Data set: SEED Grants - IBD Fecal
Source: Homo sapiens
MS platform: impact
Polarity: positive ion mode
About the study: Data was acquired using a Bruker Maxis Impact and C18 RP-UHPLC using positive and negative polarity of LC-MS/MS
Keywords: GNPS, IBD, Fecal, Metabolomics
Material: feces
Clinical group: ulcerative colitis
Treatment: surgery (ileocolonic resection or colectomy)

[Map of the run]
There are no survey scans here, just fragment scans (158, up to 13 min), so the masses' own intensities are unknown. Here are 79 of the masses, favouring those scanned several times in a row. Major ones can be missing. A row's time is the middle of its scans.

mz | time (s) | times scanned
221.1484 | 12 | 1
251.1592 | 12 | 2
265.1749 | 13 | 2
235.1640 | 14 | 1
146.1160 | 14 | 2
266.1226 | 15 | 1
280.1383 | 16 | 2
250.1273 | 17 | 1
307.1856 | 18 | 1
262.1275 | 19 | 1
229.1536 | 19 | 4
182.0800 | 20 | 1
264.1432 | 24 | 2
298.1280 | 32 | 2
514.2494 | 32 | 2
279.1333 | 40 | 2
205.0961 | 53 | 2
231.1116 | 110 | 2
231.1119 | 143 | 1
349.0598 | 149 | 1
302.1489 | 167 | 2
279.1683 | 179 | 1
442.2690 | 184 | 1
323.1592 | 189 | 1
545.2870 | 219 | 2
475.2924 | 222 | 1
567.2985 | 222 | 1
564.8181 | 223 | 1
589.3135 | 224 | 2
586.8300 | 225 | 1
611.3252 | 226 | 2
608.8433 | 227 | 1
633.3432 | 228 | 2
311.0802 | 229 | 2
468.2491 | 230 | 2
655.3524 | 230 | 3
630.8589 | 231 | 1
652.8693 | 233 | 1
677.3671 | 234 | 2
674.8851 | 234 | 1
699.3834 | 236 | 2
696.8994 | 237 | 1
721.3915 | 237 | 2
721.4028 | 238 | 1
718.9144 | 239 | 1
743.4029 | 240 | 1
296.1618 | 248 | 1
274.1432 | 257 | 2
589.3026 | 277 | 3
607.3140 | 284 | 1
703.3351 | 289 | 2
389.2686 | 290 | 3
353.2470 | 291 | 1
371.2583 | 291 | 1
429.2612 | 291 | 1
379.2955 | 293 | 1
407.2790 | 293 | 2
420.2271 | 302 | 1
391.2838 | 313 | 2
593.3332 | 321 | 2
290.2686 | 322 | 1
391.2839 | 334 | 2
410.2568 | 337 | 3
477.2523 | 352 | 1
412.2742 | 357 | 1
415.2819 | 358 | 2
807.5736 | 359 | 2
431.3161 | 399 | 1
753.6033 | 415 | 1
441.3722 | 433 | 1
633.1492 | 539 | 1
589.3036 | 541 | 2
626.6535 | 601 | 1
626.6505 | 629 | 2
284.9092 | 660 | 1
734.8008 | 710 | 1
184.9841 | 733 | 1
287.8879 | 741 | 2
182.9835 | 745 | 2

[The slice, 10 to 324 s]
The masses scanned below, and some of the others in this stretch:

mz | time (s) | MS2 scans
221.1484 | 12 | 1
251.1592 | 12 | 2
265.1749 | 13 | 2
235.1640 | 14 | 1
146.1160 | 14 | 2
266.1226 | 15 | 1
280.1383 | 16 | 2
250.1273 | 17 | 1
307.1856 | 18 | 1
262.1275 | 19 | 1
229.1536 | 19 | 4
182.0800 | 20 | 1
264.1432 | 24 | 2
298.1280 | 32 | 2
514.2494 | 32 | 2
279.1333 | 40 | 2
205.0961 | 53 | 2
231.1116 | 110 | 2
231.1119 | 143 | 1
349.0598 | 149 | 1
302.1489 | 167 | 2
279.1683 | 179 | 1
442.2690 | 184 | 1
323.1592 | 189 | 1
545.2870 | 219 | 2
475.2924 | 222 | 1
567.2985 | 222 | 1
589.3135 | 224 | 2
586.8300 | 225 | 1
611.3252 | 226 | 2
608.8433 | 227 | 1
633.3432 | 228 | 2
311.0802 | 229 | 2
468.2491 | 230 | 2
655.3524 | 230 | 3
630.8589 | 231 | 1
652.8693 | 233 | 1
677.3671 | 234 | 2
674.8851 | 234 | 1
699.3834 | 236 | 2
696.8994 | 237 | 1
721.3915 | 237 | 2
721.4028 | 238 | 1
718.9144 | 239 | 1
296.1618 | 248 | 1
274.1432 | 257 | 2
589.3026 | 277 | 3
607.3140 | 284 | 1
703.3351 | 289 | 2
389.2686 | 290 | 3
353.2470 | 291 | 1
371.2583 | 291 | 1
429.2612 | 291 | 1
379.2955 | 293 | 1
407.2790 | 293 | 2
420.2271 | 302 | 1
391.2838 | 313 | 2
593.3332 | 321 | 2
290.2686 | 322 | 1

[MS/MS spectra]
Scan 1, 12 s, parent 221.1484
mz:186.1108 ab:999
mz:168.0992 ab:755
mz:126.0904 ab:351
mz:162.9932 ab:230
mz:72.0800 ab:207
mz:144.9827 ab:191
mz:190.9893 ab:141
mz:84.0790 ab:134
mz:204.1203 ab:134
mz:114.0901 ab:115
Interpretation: Ion formula probably C9H21N2O4+. The call may need more than this one scan.
Peak formulas, by exact mass: 72.0800: C4H10N+ | 84.0790: C5H10N+ | 114.0901: C6H12NO+ | 126.0904: C7H12NO+ | 186.1108: C9H16NO3+ | 204.1203: C9H18NO4+
Possible structures for C9H20N2O4 [M+H]+ (probability): NCCCCNCC(=O)C(O)C(O)CO (in silico) 0.13 | none of these 0.87

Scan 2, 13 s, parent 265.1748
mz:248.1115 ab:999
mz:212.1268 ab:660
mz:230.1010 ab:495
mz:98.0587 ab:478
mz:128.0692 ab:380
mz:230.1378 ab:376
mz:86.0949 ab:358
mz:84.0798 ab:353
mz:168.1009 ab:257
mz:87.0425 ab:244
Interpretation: Ion formula probably C11H25N2O5+. A better scan would help confirm this.
Peak formulas, by exact mass: 84.0798: C5H10N+ | 86.0949: C5H12N+ | 87.0425: C4H7O2+ | 98.0587: C5H8NO+ | 128.0692: C6H10NO2+ | 168.1009: C9H14NO2+ | 212.1268: C11H18NO3+
Possible structures for C11H24N2O5 [M+H]+ (probability): NCCCCCNCC(=O)C(O)C(O)C(O)CO (in silico) 0.10 | none of these 0.90

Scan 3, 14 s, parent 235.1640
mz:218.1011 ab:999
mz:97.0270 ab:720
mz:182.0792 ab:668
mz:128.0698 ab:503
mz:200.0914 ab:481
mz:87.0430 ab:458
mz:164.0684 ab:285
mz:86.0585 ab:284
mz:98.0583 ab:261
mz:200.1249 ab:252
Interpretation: Mass differences fit H2O + NH3 to 200.1249. Small ions: 87.0430 C4H7O2+.

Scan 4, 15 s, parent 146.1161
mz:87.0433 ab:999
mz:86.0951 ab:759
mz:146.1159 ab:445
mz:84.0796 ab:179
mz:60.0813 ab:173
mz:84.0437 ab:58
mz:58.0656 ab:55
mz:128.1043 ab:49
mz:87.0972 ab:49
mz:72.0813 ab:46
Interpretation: Mass differences fit C2H4O2 to 86.0951. Small ions: 87.0433 C4H7O2+, 86.0951 C5H12N+, 84.0796 C5H10N+. Commonly read as 86.0951 (leucine or isoleucine immonium), 84.0796 (lysine or pipecolate immonium), though other structures fit.

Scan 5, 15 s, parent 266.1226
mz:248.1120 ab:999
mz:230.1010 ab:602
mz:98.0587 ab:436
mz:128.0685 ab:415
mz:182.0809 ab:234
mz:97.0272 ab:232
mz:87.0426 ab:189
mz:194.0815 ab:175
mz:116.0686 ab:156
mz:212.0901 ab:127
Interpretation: C10H20NO7+; most likely C10H19NO7 as [M+H]+. No structure assigned. A better scan would help confirm this.
Peak formulas, by exact mass: 87.0426: C4H7O2+ | 97.0272: C5H5O2+ | 98.0587: C5H8NO+ | 116.0686: C5H10NO2+ | 128.0685: C6H10NO2+ | 212.0901: C10H14NO4+ | 230.1010: C10H16NO5+
Possible structures for C10H19NO7 [M+H]+ (probability): 1-[(3-carboxypropyl)amino]-1-deoxy-fructofuranose, O=C(O)CCCNCC1(O)OC(CO)C(O)C1O 0.10 | none of these 0.90

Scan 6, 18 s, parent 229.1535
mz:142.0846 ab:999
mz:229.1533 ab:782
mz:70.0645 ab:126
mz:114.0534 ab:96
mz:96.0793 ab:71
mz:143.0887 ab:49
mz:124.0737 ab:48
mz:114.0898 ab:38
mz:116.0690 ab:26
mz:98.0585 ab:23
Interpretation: [M]+ of C11H21N2O3; best candidate, uncertain: Tmap, CC(C(=O)N1CCCC1C(=O)[O-])[N+](C)(C)C.
Peak formulas, by exact mass: 70.0645: C4H8N+ | 96.0793: C6H10N+ | 114.0534: C5H8NO2+ | 124.0737: C7H10NO+ | 142.0846: C7H12NO2+ | 229.1533: precursor
Possible structures (probability): Tmap, CC(C(=O)N1CCCC1C(=O)[O-])[N+](C)(C)C as [M]+ 0.69 | C[N+](C)(C)CCC(=O)N1CCCC1C(=O)O as [M]+ (in silico) 0.03 | none of these 0.28

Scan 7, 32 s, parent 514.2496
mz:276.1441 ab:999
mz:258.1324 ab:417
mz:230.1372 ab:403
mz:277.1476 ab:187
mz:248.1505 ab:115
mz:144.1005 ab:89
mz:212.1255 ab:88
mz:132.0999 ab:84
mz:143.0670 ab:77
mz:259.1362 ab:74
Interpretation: Small ions: 144.1005 C7H14NO2+.

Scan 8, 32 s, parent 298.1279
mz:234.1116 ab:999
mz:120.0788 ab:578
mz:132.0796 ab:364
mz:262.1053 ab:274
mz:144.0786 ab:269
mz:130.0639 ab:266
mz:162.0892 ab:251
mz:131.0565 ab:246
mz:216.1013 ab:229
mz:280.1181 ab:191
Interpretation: Ion formula probably C14H20NO6+. This ion alone may not settle the call.
Peak formulas, by exact mass: 120.0788: C8H10N+ | 130.0639: C9H8N+ | 132.0796: C9H10N+ | 144.0786: C10H10N+ | 162.0892: C10H12NO+ | 262.1053: C14H16NO4+

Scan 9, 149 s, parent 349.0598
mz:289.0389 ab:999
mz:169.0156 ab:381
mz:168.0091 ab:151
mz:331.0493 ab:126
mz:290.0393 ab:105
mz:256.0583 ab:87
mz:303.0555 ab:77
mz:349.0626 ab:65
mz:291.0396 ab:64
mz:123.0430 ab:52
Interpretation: C14H13N4O5S+; most likely C14H12N4O5S as [M+H]+. No structure assigned.

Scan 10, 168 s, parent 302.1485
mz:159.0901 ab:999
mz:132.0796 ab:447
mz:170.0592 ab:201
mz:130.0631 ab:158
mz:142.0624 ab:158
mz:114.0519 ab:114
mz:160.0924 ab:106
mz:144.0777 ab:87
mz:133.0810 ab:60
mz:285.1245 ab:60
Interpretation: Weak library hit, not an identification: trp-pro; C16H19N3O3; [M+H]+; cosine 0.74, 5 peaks. Candidate ion formulas, none certain: C16H20N3O3+, score 0.78. If right, neutral C16H19N3O3, [M+H]+. If C16H20N3O3+: assigned product ions: 170.0592 C11H8NO+, 159.0901 C10H11N2+, 132.0796 C9H10N+, 130.0631 C9H8N+.

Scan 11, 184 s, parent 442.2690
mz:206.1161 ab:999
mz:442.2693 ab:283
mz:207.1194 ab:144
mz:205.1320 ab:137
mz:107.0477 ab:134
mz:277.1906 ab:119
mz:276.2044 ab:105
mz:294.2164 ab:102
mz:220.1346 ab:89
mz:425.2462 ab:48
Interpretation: C25H36N3O4+; most likely C25H35N3O4 as [M+H]+. No structure assigned.
Peak formulas, by exact mass: 107.0477: C7H7O+ | 205.1320: C12H17N2O+ | 206.1161: C12H16NO2+ | 276.2044: C16H26N3O+ | 294.2164: C18H30O3+• | 442.2693: precursor
Possible structures for C25H35N3O4 [M+H]+ (probability): NCCCCN(CCCNC(=O)CCc1ccc(O)cc1)C(=O)CCc1ccc(O)cc1 (in silico) 0.11 | O=C(CCc1ccc(O)cc1)NCCCCNCCCNC(=O)CCc1ccc(O)cc1 (in silico) 0.05 | none of these 0.84

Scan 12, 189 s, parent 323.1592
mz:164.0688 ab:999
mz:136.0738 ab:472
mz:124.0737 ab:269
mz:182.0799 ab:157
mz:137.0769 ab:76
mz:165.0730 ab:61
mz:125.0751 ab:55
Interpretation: Ion formula probably C16H23N2O5+.
Peak formulas, by exact mass: 124.0737: C7H10NO+ | 136.0738: C8H10NO+ | 164.0688: C9H10NO2+ | 182.0799: C9H12NO3+

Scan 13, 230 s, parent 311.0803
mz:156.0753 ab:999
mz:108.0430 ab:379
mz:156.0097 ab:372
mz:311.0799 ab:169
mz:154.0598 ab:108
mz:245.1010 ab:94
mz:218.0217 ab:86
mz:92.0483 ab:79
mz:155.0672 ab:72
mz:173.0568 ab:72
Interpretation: [M+H]+ of C12H14N4O4S, probably Sulfadimethoxine, COc1cc(NS(=O)(=O)c2ccc(N)cc2)nc(OC)n1.
Peak formulas, by exact mass: 92.0483: C6H6N+ | 108.0430: C6H6NO+ | 154.0598: C6H8N3O2+ | 156.0097: C6H6NO2S+ | 156.0753: C6H10N3O2+ | 218.0217: C6H8N3O4S+ | 245.1010: C12H13N4O2+ | 311.0799: precursor
Possible structures for C12H14N4O4S [M+H]+ (probability): Sulfadimethoxine, COc1cc(NS(=O)(=O)c2ccc(N)cc2)nc(OC)n1 0.79 | sulphamoprine, COc1cc(OC)nc(NS(=O)(=O)c2ccc(N)cc2)n1 0.09 | Sulfadoxine, COc1ncnc(NS(=O)(=O)c2ccc(N)cc2)c1OC 0.05 | none of these 0.07

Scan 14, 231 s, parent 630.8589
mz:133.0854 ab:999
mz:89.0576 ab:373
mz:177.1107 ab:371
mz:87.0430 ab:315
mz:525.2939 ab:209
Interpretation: Small ions: 133.0854 C6H13O3+, 87.0430 C4H7O2+. Commonly read as 133.0854 (polyethylene glycol unit), though other structures fit.

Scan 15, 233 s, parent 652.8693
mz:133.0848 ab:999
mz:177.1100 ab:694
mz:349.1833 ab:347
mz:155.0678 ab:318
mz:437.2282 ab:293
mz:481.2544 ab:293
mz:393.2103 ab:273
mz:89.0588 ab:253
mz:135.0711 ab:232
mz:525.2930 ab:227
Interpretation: Small ions: 133.0848 C6H13O3+, 89.0588 C4H9O2+. Commonly read as 133.0848 (polyethylene glycol unit), 89.0588 (polyethylene glycol unit), though other structures fit.

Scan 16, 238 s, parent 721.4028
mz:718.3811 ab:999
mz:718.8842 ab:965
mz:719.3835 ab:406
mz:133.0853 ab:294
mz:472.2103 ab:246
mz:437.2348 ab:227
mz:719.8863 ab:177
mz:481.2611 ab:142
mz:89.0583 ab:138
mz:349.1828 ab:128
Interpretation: Small ions: 133.0853 C6H13O3+, 89.0583 C4H9O2+. Commonly read as 133.0853 (polyethylene glycol unit), though other structures fit.

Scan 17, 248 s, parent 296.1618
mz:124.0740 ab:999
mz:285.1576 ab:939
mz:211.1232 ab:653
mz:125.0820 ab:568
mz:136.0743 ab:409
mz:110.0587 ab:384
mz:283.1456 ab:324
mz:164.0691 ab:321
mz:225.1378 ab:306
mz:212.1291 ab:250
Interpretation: Small ions: 136.0743 C8H10NO+. Commonly read as 136.0743 (tyrosine immonium), though other structures fit.

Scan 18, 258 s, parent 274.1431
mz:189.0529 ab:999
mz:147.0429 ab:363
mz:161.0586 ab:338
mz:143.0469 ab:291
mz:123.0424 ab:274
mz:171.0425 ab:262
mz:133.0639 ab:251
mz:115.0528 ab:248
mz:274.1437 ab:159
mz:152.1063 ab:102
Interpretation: [M+H]+ of C16H19NO3; best candidate, uncertain: O=C(C=CC=Cc1ccc(O)c(O)c1)N1CCCCC1.
Peak formulas, by exact mass: 115.0528: C9H7+ | 123.0424: C7H7O2+ | 133.0639: C9H9O+ | 143.0469: C10H7O+ | 147.0429: C9H7O2+ | 152.1063: C9H14NO+ | 161.0586: C10H9O2+ | 171.0425: C11H7O2+ | 189.0529: C11H9O3+ | 274.1437: precursor
Possible structures for C16H19NO3 [M+H]+ (probability): O=C(C=CC=Cc1ccc(O)c(O)c1)N1CCCCC1 0.65 | O=C(C=CC=Cc1cccc(O)c1O)N1CCCCC1 (in silico) 0.03 | none of these 0.32

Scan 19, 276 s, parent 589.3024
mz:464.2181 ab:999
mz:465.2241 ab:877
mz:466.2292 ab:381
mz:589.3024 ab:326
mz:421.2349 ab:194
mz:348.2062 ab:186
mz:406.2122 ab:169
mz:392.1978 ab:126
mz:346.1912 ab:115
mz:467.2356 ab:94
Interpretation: C33H41N4O6+; most likely C33H40N4O6 as [M+H]+. No structure assigned.
Peak formulas, by exact mass: 346.1912: C24H26O2+• | 348.2062: C24H28O2+• | 392.1978: C28H26NO+ | 406.2122: C29H28NO+ | 464.2181: C31H30NO3+ | 465.2241: C28H33O6+ | 589.3024: precursor
Possible structures for C33H40N4O6 [M+H]+ (probability): CC=C1C(=CC2=NC(=Cc3[nH]c(CC4NC(=O)C(CC)=C4C)c(C)c3CCC(=O)O)C(CCC(=O)O)=C2C)NC(=O)C1C (in silico) 0.13 | none of these 0.87

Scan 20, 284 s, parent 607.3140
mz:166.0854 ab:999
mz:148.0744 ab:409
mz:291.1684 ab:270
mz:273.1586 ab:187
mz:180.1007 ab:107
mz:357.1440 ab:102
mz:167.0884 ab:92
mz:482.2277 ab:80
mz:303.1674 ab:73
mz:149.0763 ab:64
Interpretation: C33H43N4O7+; most likely C33H42N4O7 as [M+H]+. No structure assigned.
Peak formulas, by exact mass: 148.0744: C9H10NO+ | 166.0854: C9H12NO2+ | 180.1007: C10H14NO2+ | 291.1684: C16H23N2O3+ | 303.1674: C17H23N2O3+ | 482.2277: C31H32NO4+

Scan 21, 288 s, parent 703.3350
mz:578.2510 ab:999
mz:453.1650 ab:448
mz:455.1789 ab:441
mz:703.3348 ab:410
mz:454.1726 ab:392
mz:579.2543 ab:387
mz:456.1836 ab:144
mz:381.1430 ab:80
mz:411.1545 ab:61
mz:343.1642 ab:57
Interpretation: Candidate ion formulas, none certain: C41H48N2NaO7+, score 0.16.

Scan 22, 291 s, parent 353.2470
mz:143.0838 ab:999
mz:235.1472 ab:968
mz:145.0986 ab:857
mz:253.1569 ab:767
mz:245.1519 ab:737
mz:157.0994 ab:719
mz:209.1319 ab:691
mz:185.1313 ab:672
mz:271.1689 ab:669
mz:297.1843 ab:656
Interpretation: Small ions: 157.0994 C12H13+, 143.0838 C11H11+.

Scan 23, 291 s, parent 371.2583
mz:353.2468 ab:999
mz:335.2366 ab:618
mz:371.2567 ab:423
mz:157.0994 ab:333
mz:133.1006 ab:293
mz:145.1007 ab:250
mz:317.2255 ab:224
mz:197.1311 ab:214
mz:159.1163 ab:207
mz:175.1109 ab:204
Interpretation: Composition C24H35O3+; not identified further. A better scan would help confirm this.

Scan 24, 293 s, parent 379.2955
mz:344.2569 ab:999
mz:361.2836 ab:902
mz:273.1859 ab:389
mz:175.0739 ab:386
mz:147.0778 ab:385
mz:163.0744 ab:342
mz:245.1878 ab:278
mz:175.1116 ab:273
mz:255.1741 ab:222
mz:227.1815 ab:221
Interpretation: Composition C22H39N2O3+; not identified further. A better scan would help confirm this.

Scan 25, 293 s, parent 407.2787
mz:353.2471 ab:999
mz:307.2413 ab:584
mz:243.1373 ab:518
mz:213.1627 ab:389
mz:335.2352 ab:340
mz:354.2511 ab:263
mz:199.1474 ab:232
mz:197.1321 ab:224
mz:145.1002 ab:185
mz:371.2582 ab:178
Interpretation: [M+H]+ of C24H38O5; best candidate, uncertain: 3-alpha-7-beta-12-keto, CC(CCC(=O)O)C1CCC2C3C(O)CC4CC(O)CCC4(C)C3CC(=O)C12C.

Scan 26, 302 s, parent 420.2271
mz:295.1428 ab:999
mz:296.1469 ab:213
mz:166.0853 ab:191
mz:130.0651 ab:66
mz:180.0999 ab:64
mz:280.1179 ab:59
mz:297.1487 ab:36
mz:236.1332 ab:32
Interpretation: Ion formula probably C25H30N3O3+.

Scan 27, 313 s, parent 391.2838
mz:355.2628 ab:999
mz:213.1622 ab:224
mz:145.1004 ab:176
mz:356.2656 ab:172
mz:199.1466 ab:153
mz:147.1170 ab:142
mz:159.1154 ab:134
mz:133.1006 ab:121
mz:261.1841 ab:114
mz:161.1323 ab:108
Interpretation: Composition C24H39O4+; not identified further. A better scan would help confirm this.

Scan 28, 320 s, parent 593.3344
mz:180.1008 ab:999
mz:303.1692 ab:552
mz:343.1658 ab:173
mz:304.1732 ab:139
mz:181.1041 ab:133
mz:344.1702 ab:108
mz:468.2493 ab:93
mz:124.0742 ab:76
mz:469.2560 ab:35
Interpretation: [M+H]+ of C33H44N4O6; best candidate, uncertain: Urobilinogen, CCC1=C(C)C(Cc2[nH]c(Cc3[nH]c(CC4NC(=O)C(C)=C4CC)c(C)c3CCC(=O)O)c(CCC(=O)O)c2C)NC1=O. Class: Tetrapyrroles and derivatives.
Peak formulas, by exact mass: 124.0742: C7H10NO+ | 180.1008: C10H14NO2+ | 303.1692: C20H21N3+• | 343.1658: C24H23O2+ | 344.1702: C19H24N2O4+• | 468.2493: C31H34NO3+
Possible structures for C33H44N4O6 [M+H]+ (probability): Urobilinogen, CCC1=C(C)C(Cc2[nH]c(Cc3[nH]c(CC4NC(=O)C(C)=C4CC)c(C)c3CCC(=O)O)c(CCC(=O)O)c2C)NC1=O 0.65 | CCC1=C(C)C(Cc2[nH]c(Cc3[nH]c(CC4NC(=O)C(CC)=C4C)c(C)c3CCC(=O)O)c(CCC(=O)O)c2C)NC1=O 0.06 | none of these 0.29

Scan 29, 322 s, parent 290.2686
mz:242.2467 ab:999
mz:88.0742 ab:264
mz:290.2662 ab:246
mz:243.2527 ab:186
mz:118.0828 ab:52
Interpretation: Ion formula probably C16H36NO3+.
Peak formulas, by exact mass: 88.0742: C4H10NO+ | 242.2467: C15H32NO+ | 290.2662: precursor
Possible structures for C16H36NO3 [M]+ (probability): dodecyl-hydroxy-bis(2-hydroxyethyl)azanium, CCCCCCCCCCCC[N+](O)(CCO)CCO 0.43 | none of these 0.57

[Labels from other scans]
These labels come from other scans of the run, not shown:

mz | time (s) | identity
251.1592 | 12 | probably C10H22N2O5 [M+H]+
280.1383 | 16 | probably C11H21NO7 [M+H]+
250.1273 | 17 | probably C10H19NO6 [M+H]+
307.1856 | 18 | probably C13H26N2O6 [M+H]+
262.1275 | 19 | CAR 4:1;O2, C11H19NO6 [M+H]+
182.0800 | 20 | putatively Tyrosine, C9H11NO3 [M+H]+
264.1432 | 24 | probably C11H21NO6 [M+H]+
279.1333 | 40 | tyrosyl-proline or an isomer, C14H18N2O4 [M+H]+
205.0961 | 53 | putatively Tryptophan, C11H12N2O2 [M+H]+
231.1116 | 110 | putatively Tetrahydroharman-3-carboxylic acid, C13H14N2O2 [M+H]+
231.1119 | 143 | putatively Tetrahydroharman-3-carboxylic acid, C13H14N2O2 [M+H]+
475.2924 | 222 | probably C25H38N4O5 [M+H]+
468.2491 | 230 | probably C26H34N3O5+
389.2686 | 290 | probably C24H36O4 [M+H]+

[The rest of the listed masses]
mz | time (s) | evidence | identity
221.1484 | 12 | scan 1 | tentatively C9H21N2O4+
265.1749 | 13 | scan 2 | tentatively C11H25N2O5+
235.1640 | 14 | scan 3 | unassigned
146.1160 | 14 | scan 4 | unassigned
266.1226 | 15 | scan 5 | probably C10H19NO7 [M+H]+
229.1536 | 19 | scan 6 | tentatively Tmap, C11H21N2O3 [M]+
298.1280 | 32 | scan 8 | tentatively C14H20NO6+
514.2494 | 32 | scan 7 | unassigned
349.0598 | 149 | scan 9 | probably C14H12N4O5S [M+H]+
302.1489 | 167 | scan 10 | unassigned
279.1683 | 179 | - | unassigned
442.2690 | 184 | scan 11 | probably C25H35N3O4 [M+H]+
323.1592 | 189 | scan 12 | tentatively C16H23N2O5+
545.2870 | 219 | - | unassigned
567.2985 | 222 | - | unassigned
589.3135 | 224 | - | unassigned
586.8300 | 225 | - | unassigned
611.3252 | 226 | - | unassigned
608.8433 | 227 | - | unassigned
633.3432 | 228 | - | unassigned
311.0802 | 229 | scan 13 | likely Sulfadimethoxine, C12H14N4O4S [M+H]+, often an added standard
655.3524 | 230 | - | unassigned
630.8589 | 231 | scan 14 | unassigned
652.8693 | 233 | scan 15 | unassigned
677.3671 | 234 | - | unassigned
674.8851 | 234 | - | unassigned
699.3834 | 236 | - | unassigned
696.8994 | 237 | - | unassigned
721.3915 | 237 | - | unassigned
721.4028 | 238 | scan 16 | unassigned
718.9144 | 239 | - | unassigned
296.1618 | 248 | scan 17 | unassigned
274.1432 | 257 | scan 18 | tentatively O=C(C=CC=Cc1ccc(O)c(O)c1)N1CCCCC1, C16H19NO3 [M+H]+
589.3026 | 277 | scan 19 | probably C33H40N4O6 [M+H]+
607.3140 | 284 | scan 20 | probably C33H42N4O7 [M+H]+
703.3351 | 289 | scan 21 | unassigned
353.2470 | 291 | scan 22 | unassigned
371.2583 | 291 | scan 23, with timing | probably [M+H-2H2O]+ of the molecule that gives 407.2790 (tentatively 3-alpha-7-beta-12-keto)
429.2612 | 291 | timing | probably [M+Na]+ of the molecule that gives 407.2790 (tentatively 3-alpha-7-beta-12-keto)
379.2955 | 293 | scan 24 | probably C22H39N2O3+
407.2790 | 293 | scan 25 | tentatively 3-alpha-7-beta-12-keto, C24H38O5 [M+H]+
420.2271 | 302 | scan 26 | tentatively C25H30N3O3+
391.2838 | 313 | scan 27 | probably C24H39O4+
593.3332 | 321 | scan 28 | tentatively Urobilinogen, C33H44N4O6 [M+H]+
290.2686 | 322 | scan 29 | tentatively C16H36NO3+

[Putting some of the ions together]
- At 293 s, 3 masses probably come from one molecule, tentatively 3-alpha-7-beta-12-keto (C24H38O5): 407.2790 [M+H]+, 429.2612 [M+Na]+ and 371.2583 [M+H-2H2O]+.